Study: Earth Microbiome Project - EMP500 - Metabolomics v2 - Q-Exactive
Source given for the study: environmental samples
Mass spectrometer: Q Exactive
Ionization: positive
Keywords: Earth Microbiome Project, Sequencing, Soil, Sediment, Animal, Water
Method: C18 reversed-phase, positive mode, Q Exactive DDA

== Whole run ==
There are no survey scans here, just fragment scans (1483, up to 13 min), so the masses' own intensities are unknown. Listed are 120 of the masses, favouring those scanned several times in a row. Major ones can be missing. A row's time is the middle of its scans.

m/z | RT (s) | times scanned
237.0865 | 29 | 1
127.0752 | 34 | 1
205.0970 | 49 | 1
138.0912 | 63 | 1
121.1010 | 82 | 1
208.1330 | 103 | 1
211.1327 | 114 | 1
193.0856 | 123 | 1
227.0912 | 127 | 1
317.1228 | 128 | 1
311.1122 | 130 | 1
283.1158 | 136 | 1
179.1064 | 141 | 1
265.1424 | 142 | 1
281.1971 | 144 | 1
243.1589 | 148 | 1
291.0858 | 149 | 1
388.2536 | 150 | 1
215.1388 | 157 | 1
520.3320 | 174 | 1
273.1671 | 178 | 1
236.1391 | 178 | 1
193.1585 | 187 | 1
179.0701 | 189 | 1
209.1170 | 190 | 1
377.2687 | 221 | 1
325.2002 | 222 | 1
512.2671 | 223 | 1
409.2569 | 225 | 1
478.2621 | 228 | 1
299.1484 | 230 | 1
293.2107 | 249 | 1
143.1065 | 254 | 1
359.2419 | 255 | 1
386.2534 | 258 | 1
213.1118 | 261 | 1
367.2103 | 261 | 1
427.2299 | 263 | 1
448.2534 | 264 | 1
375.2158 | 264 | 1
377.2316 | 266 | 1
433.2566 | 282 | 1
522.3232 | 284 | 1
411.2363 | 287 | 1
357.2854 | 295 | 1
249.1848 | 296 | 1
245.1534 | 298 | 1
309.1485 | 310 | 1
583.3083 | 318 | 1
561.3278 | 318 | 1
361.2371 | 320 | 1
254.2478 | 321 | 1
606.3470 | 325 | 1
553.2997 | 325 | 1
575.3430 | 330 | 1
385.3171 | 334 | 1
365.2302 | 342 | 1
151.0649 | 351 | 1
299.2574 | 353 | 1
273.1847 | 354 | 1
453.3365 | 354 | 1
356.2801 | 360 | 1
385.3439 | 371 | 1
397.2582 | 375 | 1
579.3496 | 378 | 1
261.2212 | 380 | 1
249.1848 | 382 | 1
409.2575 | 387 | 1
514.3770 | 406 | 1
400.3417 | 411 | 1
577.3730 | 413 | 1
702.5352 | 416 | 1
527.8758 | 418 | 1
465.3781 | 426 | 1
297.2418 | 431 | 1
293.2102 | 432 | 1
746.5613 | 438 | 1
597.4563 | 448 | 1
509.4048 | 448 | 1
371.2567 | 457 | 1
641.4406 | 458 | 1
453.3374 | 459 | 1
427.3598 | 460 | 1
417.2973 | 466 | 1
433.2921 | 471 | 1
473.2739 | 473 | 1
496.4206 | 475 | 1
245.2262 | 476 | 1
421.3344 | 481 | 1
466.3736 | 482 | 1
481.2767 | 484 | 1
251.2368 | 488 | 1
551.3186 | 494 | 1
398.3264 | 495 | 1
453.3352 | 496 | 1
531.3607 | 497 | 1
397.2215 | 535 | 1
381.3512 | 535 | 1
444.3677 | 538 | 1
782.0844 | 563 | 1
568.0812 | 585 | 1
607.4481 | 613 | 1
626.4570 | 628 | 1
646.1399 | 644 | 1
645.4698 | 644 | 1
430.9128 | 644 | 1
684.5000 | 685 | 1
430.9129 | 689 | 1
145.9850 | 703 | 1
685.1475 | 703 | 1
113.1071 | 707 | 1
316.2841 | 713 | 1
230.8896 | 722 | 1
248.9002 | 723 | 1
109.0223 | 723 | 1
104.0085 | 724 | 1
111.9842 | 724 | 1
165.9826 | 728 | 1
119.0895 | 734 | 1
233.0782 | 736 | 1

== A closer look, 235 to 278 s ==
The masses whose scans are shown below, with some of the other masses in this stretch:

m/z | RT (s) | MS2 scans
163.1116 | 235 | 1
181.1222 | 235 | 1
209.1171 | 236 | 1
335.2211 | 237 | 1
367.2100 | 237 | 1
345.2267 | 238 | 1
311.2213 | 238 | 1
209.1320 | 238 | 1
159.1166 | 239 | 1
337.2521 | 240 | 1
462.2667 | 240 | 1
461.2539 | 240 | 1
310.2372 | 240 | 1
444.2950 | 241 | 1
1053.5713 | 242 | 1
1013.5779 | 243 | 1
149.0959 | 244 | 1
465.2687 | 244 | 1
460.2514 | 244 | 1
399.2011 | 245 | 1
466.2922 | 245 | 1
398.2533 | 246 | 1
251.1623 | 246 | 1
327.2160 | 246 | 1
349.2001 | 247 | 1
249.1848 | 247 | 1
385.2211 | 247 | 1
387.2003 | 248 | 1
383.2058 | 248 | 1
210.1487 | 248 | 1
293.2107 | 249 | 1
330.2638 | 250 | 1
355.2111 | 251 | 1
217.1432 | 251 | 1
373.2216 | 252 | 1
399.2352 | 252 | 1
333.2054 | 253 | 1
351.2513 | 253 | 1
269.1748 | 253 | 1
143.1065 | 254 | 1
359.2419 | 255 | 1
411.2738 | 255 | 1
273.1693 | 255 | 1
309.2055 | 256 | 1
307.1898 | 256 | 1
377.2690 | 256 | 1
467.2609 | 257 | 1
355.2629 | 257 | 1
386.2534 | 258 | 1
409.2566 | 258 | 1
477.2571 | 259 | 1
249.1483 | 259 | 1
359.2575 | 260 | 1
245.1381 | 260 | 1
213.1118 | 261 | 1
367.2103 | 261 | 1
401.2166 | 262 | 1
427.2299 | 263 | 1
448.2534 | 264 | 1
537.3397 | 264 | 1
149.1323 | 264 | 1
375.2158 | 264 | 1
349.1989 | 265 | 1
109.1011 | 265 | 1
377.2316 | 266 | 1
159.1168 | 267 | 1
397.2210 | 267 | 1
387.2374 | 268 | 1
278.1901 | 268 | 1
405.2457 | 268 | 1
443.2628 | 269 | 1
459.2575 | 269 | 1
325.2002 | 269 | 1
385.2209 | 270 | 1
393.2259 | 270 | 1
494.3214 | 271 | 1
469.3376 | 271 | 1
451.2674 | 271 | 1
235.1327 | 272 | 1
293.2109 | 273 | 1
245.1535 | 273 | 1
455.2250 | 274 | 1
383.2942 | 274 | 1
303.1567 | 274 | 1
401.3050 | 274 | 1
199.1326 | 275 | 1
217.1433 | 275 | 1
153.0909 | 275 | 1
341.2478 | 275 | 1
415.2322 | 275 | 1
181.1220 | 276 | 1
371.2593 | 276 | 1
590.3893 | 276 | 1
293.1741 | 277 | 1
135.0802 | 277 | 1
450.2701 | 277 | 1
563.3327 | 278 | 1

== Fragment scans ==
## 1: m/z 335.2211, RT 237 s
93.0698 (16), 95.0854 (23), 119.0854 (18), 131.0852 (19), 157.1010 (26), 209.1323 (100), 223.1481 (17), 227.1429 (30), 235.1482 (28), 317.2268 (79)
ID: Ion formula probably C20H31O4+. (p = 0.80).
Peaks:
  93.0698 C7H9+
  95.0854 C7H11+
  119.0854 C9H11+
  131.0852 C10H11+
  157.1010 C12H13+
  223.1481 C17H19+
  235.1482 C18H19+

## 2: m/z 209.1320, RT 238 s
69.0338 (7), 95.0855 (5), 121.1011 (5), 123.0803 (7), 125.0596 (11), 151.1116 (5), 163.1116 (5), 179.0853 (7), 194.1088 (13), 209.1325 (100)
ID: Ion formula probably C16H17+.

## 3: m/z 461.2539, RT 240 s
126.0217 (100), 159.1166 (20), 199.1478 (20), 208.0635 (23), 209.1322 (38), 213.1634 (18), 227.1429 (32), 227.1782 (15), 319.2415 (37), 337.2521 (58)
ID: Ion C27H33N4O3+, likely [M+H]+ of C27H32N4O3; structure open. This scan alone may not settle the call. (p = 0.72).
Peaks:
  159.1166 C12H15+
  199.1478 C15H19+
  208.0635 C13H8N2O+•
  209.1322 C16H17+
  213.1634 C16H21+
  227.1429 C16H19O+
  319.2415 C24H31+
  337.2521 C24H33O+

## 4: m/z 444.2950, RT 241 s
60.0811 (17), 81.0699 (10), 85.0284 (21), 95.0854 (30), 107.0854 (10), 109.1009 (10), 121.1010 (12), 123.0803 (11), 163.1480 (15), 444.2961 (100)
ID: Ion C23H42NO7+, likely [M+H]+ of C23H41NO7; structure open. (p = 0.83).
Peaks:
  60.0811 C3H10N+
  81.0699 C6H9+
  85.0284 C4H5O2+
  95.0854 C7H11+
  107.0854 C8H11+
  109.1009 C8H13+
  123.0803 C8H11O+
  163.1480 C12H19+
  444.2961 precursor

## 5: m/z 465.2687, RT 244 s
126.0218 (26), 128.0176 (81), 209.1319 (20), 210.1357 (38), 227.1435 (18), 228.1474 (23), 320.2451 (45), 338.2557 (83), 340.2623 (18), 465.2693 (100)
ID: No annotation.

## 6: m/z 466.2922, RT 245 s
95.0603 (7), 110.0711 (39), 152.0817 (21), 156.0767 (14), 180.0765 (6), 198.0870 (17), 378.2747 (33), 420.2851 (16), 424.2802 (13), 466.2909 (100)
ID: Low-mass fragments fit 156.0767 C6H10N3O2+, 152.0817 C7H10N3O+, 110.0711 C5H8N3+, 95.0603 C5H7N2+. Commonly read as 110.0711 (histidine immonium), though other structures fit. Candidate ion formulas, none certain: C24H40N3O6+ 0.20.

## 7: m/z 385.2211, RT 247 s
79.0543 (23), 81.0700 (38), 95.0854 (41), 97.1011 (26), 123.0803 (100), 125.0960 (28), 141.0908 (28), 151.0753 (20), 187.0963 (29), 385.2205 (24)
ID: Ion formula probably C20H33O7+. This ion alone may not settle the call. (p = 0.64).
Peaks:
  79.0543 C6H7+
  81.0700 C6H9+
  95.0854 C7H11+
  97.1011 C7H13+
  123.0803 C8H11O+
  125.0960 C8H13O+
  141.0908 C8H13O2+
  151.0753 C9H11O2+
  187.0963 C9H15O4+
  385.2205 precursor

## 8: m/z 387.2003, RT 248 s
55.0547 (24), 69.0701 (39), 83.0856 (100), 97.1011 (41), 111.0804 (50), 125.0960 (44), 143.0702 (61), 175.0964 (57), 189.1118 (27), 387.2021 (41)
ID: Ion formula probably C19H31O8+. (p = 0.88).
Peaks:
  55.0547 C4H7+
  69.0701 C5H9+
  83.0856 C6H11+
  97.1011 C7H13+
  111.0804 C7H11O+
  125.0960 C8H13O+
  143.0702 C7H11O3+
  175.0964 C8H15O4+
  189.1118 C9H17O4+
  387.2021 precursor

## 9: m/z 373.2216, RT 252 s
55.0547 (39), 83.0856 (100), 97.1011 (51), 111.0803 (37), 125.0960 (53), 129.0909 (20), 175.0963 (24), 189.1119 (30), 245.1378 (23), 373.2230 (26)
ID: Ion formula probably C19H33O7+. (p = 0.88).
Peaks:
  55.0547 C4H7+
  83.0856 C6H11+
  97.1011 C7H13+
  111.0803 C7H11O+
  125.0960 C8H13O+
  129.0909 C7H13O2+
  175.0963 C8H15O4+
  189.1119 C9H17O4+
  245.1378 C12H21O5+
  373.2230 precursor

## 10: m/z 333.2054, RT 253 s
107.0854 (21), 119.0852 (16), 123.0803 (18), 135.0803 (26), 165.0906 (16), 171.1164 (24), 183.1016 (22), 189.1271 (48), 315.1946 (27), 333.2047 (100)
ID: The ion is C20H29O4+. (p = 1.00).
Peaks:
  107.0854 C8H11+
  119.0852 C9H11+
  123.0803 C8H11O+
  135.0803 C9H11O+
  165.0906 C10H13O2+
  171.1164 C13H15+
  183.1016 C10H15O3+
  189.1271 C13H17O+
  315.1946 C20H27O3+
  333.2047 precursor

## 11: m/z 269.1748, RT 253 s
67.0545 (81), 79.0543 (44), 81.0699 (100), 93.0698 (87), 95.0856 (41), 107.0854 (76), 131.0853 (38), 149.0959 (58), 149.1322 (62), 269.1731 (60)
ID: The ion is C15H25O4+. (p = 1.00).
Peaks:
  67.0545 C5H7+
  79.0543 C6H7+
  81.0699 C6H9+
  93.0698 C7H9+
  95.0856 C7H11+
  107.0854 C8H11+
  131.0853 C10H11+
  149.0959 C10H13O+
  149.1322 C11H17+
  269.1731 precursor

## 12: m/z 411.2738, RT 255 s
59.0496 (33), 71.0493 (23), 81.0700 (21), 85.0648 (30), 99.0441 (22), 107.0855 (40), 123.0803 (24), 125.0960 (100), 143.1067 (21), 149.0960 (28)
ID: The ion is C23H39O6+. (p = 1.00).
Peaks:
  59.0496 C3H7O+
  71.0493 C4H7O+
  81.0700 C6H9+
  85.0648 C5H9O+
  99.0441 C5H7O2+
  107.0855 C8H11+
  123.0803 C8H11O+
  125.0960 C8H13O+
  143.1067 C8H15O2+
  149.0960 C10H13O+

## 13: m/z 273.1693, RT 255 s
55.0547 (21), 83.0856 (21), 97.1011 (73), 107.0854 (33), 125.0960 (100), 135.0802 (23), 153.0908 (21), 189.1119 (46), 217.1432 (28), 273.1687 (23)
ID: Ion C14H25O5+, likely [M+H]+ of C14H24O5; structure open. (p = 0.82).
Peaks:
  55.0547 C4H7+
  83.0856 C6H11+
  97.1011 C7H13+
  107.0854 C8H11+
  125.0960 C8H13O+
  135.0802 C9H11O+
  153.0908 C9H13O2+
  189.1119 C9H17O4+
  217.1432 C11H21O4+
  273.1687 precursor

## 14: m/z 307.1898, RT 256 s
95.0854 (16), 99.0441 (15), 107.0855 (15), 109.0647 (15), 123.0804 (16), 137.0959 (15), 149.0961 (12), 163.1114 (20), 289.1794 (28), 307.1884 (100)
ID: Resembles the [M+H-H2O]+ spectrum of FA 18:3;O2 (m/z 293.2111); the precursor differs by +O -H2. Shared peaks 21, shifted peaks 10. That gives C18H27O4+. The scaffold is a hypothesis.
Peaks:
  95.0854 C7H11+
  99.0441 C5H7O2+
  107.0855 C8H11+
  109.0647 C7H9O+
  123.0804 C8H11O+
  137.0959 C9H13O+
  149.0961 C10H13O+
  163.1114 C11H15O+
  289.1794 C18H25O3+
  307.1884 precursor

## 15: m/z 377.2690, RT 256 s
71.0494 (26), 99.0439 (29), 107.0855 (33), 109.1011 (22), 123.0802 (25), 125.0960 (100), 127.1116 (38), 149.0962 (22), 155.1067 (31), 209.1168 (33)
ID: Ion formula probably C23H37O4+. This ion alone may not settle the call. (p = 0.57).
Peaks:
  71.0494 C4H7O+
  99.0439 C5H7O2+
  107.0855 C8H11+
  109.1011 C8H13+
  123.0802 C8H11O+
  125.0960 C8H13O+
  127.1116 C8H15O+
  149.0962 C10H13O+
  155.1067 C9H15O2+
  209.1168 C12H17O3+

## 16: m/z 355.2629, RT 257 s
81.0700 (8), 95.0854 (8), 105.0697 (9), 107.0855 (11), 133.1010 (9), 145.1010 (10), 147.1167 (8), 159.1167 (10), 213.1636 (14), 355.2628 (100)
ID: The ion is C24H35O2+. (p = 1.00). Class: Steroids and steroid derivatives.
Peaks:
  81.0700 C6H9+
  95.0854 C7H11+
  105.0697 C8H9+
  107.0855 C8H11+
  133.1010 C10H13+
  145.1010 C11H13+
  147.1167 C11H15+
  159.1167 C12H15+
  213.1636 C16H21+
  355.2628 precursor

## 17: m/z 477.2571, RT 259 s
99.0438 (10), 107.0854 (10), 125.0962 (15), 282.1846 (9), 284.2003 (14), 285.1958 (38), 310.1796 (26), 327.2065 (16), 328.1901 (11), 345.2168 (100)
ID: Ion C25H37N2O7+, likely [M+H]+ of C25H36N2O7; structure open. (p = 0.80).
Peaks:
  99.0438 C5H7O2+
  107.0854 C8H11+
  125.0962 C8H13O+
  282.1846 C19H24NO+
  284.2003 C19H26NO+
  285.1958 C18H25N2O+
  310.1796 C20H24NO2+
  327.2065 C20H27N2O2+
  328.1901 C20H26NO3+
  345.2168 C20H29N2O3+

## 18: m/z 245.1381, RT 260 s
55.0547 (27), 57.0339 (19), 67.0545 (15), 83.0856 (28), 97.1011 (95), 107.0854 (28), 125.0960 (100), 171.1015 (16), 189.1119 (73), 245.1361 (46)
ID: The ion is C12H21O5+. (p = 1.00).
Peaks:
  55.0547 C4H7+
  57.0339 C3H5O+
  67.0545 C5H7+
  83.0856 C6H11+
  97.1011 C7H13+
  107.0854 C8H11+
  125.0960 C8H13O+
  171.1015 C9H15O3+
  189.1119 C9H17O4+
  245.1361 precursor

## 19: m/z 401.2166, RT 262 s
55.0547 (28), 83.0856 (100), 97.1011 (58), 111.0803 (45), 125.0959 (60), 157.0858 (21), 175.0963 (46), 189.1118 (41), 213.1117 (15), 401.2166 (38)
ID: Ion formula probably C20H33O8+. (p = 0.70).
Peaks:
  55.0547 C4H7+
  83.0856 C6H11+
  97.1011 C7H13+
  111.0803 C7H11O+
  125.0959 C8H13O+
  157.0858 C8H13O3+
  175.0963 C8H15O4+
  189.1118 C9H17O4+
  213.1117 C11H17O4+
  401.2166 precursor

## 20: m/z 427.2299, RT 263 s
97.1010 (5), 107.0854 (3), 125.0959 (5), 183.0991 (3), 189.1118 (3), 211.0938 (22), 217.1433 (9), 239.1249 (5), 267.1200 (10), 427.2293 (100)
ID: Ion formula probably C20H36NaO8+.
Peaks:
  97.1010 C7H13+
  107.0854 C8H11+
  125.0959 C8H13O+
  183.0991 C8H16NaO3+
  189.1118 C9H17O4+
  211.0938 C9H16NaO4+
  217.1433 C11H21O4+
  239.1249 C11H20NaO4+
  267.1200 C12H20NaO5+
  427.2293 precursor

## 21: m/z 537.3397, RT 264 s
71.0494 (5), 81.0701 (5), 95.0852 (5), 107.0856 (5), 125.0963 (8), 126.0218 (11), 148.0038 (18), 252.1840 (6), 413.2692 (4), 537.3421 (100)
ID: Low-mass fragments fit 125.0963 C8H13O+, 107.0856 C8H11+, 95.0852 C7H11+, 81.0701 C6H9+, 71.0494 C4H7O+.

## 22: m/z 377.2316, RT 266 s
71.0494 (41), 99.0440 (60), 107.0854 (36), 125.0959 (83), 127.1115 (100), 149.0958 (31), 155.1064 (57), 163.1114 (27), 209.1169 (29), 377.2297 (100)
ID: Ion formula probably C22H33O5+. (p = 0.84).
Peaks:
  71.0494 C4H7O+
  99.0440 C5H7O2+
  107.0854 C8H11+
  125.0959 C8H13O+
  127.1115 C8H15O+
  149.0958 C10H13O+
  155.1064 C9H15O2+
  163.1114 C11H15O+
  209.1169 C12H17O3+
  377.2297 precursor

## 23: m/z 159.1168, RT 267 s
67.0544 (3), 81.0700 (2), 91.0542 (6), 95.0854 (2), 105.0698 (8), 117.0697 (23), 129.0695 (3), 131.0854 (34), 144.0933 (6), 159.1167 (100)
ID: The ion is C12H15+. (p = 1.00).
Peaks:
  67.0544 C5H7+
  81.0700 C6H9+
  91.0542 C7H7+
  95.0854 C7H11+
  105.0698 C8H9+
  117.0697 C9H9+
  129.0695 C10H9+
  131.0854 C10H11+
  144.0933 C11H12+•
  159.1167 precursor

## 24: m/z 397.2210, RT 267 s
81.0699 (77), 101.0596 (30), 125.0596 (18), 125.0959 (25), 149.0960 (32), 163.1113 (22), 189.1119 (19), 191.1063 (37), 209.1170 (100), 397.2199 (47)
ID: Ion formula probably C21H33O7+. This ion alone may not settle the call. (p = 0.67).
Peaks:
  81.0699 C6H9+
  101.0596 C5H9O2+
  125.0596 C7H9O2+
  125.0959 C8H13O+
  149.0960 C10H13O+
  163.1113 C11H15O+
  189.1119 C9H17O4+
  191.1063 C12H15O2+
  209.1170 C12H17O3+
  397.2199 precursor

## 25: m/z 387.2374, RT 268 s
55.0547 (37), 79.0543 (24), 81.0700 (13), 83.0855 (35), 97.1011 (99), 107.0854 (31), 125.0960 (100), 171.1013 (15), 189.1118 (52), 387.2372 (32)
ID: The ion is C20H35O7+. (p = 1.00).
Peaks:
  55.0547 C4H7+
  79.0543 C6H7+
  81.0700 C6H9+
  83.0855 C6H11+
  97.1011 C7H13+
  107.0854 C8H11+
  125.0960 C8H13O+
  171.1013 C9H15O3+
  189.1118 C9H17O4+
  387.2372 precursor

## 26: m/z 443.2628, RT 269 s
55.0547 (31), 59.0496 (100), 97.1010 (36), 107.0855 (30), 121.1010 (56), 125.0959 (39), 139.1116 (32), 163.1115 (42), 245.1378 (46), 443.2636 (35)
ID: Formula C23H38O8 ([M+H]+), rings plus double bonds: 5. No structure assigned.
Peaks:
  55.0547 C4H7+
  59.0496 C3H7O+
  97.1010 C7H13+
  107.0855 C8H11+
  125.0959 C8H13O+
  139.1116 C9H15O+
  163.1115 C11H15O+
  245.1378 C12H21O5+
  443.2636 precursor

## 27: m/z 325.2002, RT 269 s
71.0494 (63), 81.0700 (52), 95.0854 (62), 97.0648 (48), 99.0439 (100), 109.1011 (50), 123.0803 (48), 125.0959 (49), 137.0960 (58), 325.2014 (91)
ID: The ion is C18H29O5+. (p = 1.00).
Peaks:
  71.0494 C4H7O+
  81.0700 C6H9+
  95.0854 C7H11+
  97.0648 C6H9O+
  99.0439 C5H7O2+
  109.1011 C8H13+
  123.0803 C8H11O+
  125.0959 C8H13O+
  137.0960 C9H13O+
  325.2014 precursor

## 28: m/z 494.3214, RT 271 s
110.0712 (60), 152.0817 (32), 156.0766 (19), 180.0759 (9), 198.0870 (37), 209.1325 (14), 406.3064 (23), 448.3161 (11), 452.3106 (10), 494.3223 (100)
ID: Ion C26H44N3O6+, likely [M+H]+ of C26H43N3O6; structure open. (p = 0.91). Class: Carboxylic acids and derivatives.
Peaks:
  110.0712 C5H8N3+
  152.0817 C7H10N3O+
  156.0766 C6H10N3O2+
  180.0759 C8H10N3O2+
  198.0870 C8H12N3O3+
  209.1325 C16H17+
  406.3064 C23H40N3O3+
  448.3161 C25H42N3O4+
  452.3106 C24H42N3O5+
  494.3223 precursor
Possible structures for C26H43N3O6 [M+H]+ (probability):
  CC(=O)N(C(=O)CCCCCCCCCCCCCCCCC(=O)O)C(Cc1cnc[nH]1)C(=O)O (in silico), p=17%
  other, p=83%

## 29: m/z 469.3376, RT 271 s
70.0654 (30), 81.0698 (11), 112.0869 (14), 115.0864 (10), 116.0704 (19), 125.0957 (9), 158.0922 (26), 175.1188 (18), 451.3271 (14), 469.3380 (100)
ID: Ion formula probably C24H45N4O5+. (p = 0.78). Class: Carboxylic acids and derivatives.
Peaks:
  70.0654 C4H8N+
  81.0698 C6H9+
  112.0869 C5H10N3+
  115.0864 C5H11N2O+
  116.0704 C5H10NO2+
  125.0957 C8H13O+
  158.0922 C6H12N3O2+
  175.1188 C6H15N4O2+
  451.3271 C24H43N4O4+
  469.3380 precursor

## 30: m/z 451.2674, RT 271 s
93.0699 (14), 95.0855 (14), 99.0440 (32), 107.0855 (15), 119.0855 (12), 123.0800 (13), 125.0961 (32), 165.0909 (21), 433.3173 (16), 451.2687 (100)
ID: Low-mass fragments fit 165.0909 C10H13O2+, 125.0961 C8H13O+, 123.0800 C8H11O+, 119.0855 C9H11+, 107.0855 C8H11+, 99.0440 C5H7O2+, 95.0855 C7H11+, 93.0699 C7H9+.

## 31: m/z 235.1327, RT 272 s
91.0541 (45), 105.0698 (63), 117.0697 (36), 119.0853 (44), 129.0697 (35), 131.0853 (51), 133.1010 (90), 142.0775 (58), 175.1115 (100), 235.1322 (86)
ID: The ion is C14H19O3+. (p = 1.00).
Peaks:
  91.0541 C7H7+
  105.0698 C8H9+
  117.0697 C9H9+
  119.0853 C9H11+
  129.0697 C10H9+
  131.0853 C10H11+
  133.1010 C10H13+
  142.0775 C11H10+•
  175.1115 C12H15O+
  235.1322 precursor

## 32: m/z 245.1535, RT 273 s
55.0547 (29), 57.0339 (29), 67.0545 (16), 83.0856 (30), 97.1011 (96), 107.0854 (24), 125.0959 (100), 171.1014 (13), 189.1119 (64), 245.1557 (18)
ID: The ion is C16H21O2+. (p = 0.98).
Peaks:
  55.0547 C4H7+
  57.0339 C3H5O+
  67.0545 C5H7+
  83.0856 C6H11+
  97.1011 C7H13+
  107.0854 C8H11+
  125.0959 C8H13O+
  245.1557 precursor

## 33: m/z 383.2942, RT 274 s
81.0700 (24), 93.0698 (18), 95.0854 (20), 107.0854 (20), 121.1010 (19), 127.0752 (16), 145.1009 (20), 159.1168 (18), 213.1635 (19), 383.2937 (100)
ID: The ion is C26H39O2+. (p = 0.97).
Peaks:
  81.0700 C6H9+
  93.0698 C7H9+
  95.0854 C7H11+
  107.0854 C8H11+
  127.0752 C7H11O2+
  145.1009 C11H13+
  159.1168 C12H15+
  213.1635 C16H21+
  383.2937 precursor

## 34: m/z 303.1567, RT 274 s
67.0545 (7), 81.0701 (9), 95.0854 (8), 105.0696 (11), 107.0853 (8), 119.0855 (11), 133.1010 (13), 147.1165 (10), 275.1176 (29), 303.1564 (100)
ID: Ion formula probably C16H24NaO4+. (p = 0.54).
Peaks:
  67.0545 C5H7+
  81.0701 C6H9+
  95.0854 C7H11+
  105.0696 C8H9+
  107.0853 C8H11+
  119.0855 C9H11+
  133.1010 C10H13+
  147.1165 C11H15+
  303.1564 precursor

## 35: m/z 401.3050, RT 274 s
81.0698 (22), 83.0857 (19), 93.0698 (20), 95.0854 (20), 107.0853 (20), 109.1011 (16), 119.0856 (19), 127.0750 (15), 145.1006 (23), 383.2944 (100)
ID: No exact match. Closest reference: Muricholic acid, CC(CCC(=O)O)C1CCC2C3C(O)C(O)C4CC(O)CCC4(C)C3CCC12C ([M+H-2H2O]+ 373.2737), shifted by +28.0313 (+C2H4). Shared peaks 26, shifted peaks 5. That gives C26H41O3+. The scaffold is a hypothesis.
Peaks:
  81.0698 C6H9+
  83.0857 C6H11+
  93.0698 C7H9+
  95.0854 C7H11+
  107.0853 C8H11+
  109.1011 C8H13+
  119.0856 C9H11+
  127.0750 C7H11O2+
  145.1006 C11H13+
  383.2944 C26H39O2+

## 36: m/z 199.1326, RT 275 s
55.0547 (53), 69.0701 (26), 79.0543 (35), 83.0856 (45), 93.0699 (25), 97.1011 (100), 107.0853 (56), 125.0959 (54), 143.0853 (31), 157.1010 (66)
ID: The ion is C11H19O3+. (p = 0.99).
Peaks:
  55.0547 C4H7+
  69.0701 C5H9+
  79.0543 C6H7+
  83.0856 C6H11+
  93.0699 C7H9+
  97.1011 C7H13+
  107.0853 C8H11+
  125.0959 C8H13O+

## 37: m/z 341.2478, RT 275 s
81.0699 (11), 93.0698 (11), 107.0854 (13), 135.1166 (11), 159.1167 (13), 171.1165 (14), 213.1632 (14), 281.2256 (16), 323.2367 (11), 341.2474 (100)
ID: Ion C23H33O2+, likely [M+H-2H2O]+ of C23H36O4; structure open. (p = 0.84). Class: Steroids and steroid derivatives.
Peaks:
  81.0699 C6H9+
  93.0698 C7H9+
  107.0854 C8H11+
  135.1166 C10H15+
  159.1167 C12H15+
  171.1165 C13H15+
  213.1632 C16H21+
  281.2256 C21H29+
  323.2367 C23H31O+
  341.2474 precursor
Possible structures for C23H36O4 [M+H-2H2O]+ (probability):
  CC(CC(=O)O)C1CCC2C3C=CC4CC(O)CCC4(C)C3CC(O)C12C, p=8%
  CC(CC(=O)O)C1C=CC2C3C(O)CC4CC(O)CCC4(C)C3CCC12C (in silico), p=3%
  other, p=89%

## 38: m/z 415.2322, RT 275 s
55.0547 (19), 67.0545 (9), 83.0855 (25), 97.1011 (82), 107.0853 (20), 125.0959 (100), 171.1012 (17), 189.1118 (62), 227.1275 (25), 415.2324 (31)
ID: The ion is C21H35O8+. (p = 0.94).
Peaks:
  55.0547 C4H7+
  67.0545 C5H7+
  83.0855 C6H11+
  97.1011 C7H13+
  107.0853 C8H11+
  125.0959 C8H13O+
  171.1012 C9H15O3+
  189.1118 C9H17O4+
  227.1275 C12H19O4+
  415.2324 precursor

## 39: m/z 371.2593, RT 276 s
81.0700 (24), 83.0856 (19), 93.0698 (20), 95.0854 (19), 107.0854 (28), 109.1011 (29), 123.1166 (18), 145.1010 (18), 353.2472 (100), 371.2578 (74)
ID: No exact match. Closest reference: Deoxycholic acid, CC(CCC(=O)O)C1CCC2C3CCC4CC(O)CCC4(C)C3CC(O)C12C ([M+H-H2O]+ 375.2894), shifted by -4.0313 (-H4). (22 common, 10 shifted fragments) Ion formula C24H35O3+. The link is tentative.
Peaks:
  81.0700 C6H9+
  83.0856 C6H11+
  93.0698 C7H9+
  95.0854 C7H11+
  107.0854 C8H11+
  109.1011 C8H13+
  123.1166 C9H15+
  145.1010 C11H13+
  353.2472 C24H33O2+
  371.2578 precursor

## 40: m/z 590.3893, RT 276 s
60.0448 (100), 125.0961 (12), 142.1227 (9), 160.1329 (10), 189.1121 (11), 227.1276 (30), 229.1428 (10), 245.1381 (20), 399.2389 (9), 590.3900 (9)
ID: Candidate ion formulas, none certain: C30H56NO10+ 0.80. Under C30H56NO10+: assigned product ions: 245.1381 C12H21O5+, 229.1428 C12H21O4+, 227.1276 C12H19O4+, 189.1121 C9H17O4+, 160.1329 C8H18NO2+, 125.0961 C8H13O+.

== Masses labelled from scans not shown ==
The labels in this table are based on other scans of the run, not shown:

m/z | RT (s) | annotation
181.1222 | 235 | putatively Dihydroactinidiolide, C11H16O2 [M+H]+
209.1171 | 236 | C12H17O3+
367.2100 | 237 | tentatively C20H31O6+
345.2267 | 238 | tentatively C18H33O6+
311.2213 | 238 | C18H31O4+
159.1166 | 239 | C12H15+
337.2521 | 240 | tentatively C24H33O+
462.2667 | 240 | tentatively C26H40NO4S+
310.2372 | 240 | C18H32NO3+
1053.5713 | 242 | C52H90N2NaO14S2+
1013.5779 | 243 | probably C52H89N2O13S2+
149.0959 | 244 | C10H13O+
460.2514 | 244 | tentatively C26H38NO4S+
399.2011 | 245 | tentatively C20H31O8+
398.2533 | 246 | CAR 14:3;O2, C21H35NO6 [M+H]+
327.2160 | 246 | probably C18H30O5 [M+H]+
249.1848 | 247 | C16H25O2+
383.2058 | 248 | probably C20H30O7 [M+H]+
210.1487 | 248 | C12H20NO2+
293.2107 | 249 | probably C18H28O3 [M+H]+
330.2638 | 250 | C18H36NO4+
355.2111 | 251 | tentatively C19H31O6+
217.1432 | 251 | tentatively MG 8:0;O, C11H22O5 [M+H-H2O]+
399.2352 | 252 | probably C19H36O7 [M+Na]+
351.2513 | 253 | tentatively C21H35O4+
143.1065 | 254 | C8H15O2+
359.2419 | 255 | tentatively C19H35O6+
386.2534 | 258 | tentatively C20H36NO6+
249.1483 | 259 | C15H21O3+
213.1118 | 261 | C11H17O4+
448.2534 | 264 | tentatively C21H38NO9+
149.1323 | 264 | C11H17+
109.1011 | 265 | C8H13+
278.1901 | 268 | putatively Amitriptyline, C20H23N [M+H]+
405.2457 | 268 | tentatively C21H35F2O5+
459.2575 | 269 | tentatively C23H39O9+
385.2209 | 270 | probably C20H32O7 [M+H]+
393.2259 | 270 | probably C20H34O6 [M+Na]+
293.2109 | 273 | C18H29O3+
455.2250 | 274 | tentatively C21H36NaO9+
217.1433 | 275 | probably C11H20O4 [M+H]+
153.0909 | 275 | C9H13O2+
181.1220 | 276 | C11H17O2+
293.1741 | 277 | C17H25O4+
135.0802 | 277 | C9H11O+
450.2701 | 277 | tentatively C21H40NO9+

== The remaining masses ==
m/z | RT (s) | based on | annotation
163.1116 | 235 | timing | probably [M+H-H2O]+ of the molecule that gives 181.1222 (putatively Dihydroactinidiolide)
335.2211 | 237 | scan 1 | tentatively C20H31O4+
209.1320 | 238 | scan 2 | tentatively C16H17+
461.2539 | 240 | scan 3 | probably C27H32N4O3 [M+H]+
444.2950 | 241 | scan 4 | probably C23H41NO7 [M+H]+
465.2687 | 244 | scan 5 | unknown
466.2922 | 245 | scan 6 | unknown
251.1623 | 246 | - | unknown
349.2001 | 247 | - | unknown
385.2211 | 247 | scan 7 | tentatively C20H33O7+
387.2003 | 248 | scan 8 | tentatively C19H31O8+
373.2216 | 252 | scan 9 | tentatively C19H33O7+
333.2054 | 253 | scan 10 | C20H29O4+
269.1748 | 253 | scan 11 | C15H25O4+
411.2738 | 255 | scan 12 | C23H39O6+
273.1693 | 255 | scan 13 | probably C14H24O5 [M+H]+
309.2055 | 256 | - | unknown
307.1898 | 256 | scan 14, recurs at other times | C18H27O4+ (perhaps background, or a peak's tail)
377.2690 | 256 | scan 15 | tentatively C23H37O4+
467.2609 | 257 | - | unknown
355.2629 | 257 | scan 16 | C24H35O2+
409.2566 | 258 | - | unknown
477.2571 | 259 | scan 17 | probably C25H36N2O7 [M+H]+
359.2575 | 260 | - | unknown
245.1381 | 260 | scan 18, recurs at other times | C12H21O5+ (perhaps background, or a peak's tail)
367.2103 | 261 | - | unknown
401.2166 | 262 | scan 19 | tentatively C20H33O8+
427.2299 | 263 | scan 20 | tentatively C20H36NaO8+
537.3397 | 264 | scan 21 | unknown
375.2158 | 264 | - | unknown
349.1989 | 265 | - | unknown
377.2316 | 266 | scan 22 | tentatively C22H33O5+
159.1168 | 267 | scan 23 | C12H15+
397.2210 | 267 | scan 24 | tentatively C21H33O7+
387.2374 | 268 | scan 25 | C20H35O7+
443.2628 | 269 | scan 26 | probably C23H38O8 [M+H]+
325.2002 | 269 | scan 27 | C18H29O5+
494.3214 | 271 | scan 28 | probably C26H43N3O6 [M+H]+
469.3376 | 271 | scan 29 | tentatively C24H45N4O5+
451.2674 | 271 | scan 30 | unknown
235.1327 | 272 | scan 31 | C14H19O3+
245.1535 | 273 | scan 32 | C16H21O2+
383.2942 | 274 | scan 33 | C26H39O2+
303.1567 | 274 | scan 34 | tentatively C16H24NaO4+
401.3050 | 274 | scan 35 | C26H41O3+
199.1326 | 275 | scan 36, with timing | probably [M+H-H2O]+ of the molecule that gives 217.1433 (C11H20O4)
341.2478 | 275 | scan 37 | probably C23H36O4 [M+H-2H2O]+
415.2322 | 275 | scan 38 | C21H35O8+
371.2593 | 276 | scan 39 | C24H35O3+
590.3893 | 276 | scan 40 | unknown
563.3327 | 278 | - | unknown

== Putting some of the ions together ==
- At 235 s, 2 masses probably come from one molecule, putatively Dihydroactinidiolide (C11H16O2): 181.1222 [M+H]+ and 163.1116 [M+H-H2O]+.
- At 275 s, 2 masses probably come from one molecule, C11H20O4: 217.1433 [M+H]+ and 199.1326 [M+H-H2O]+.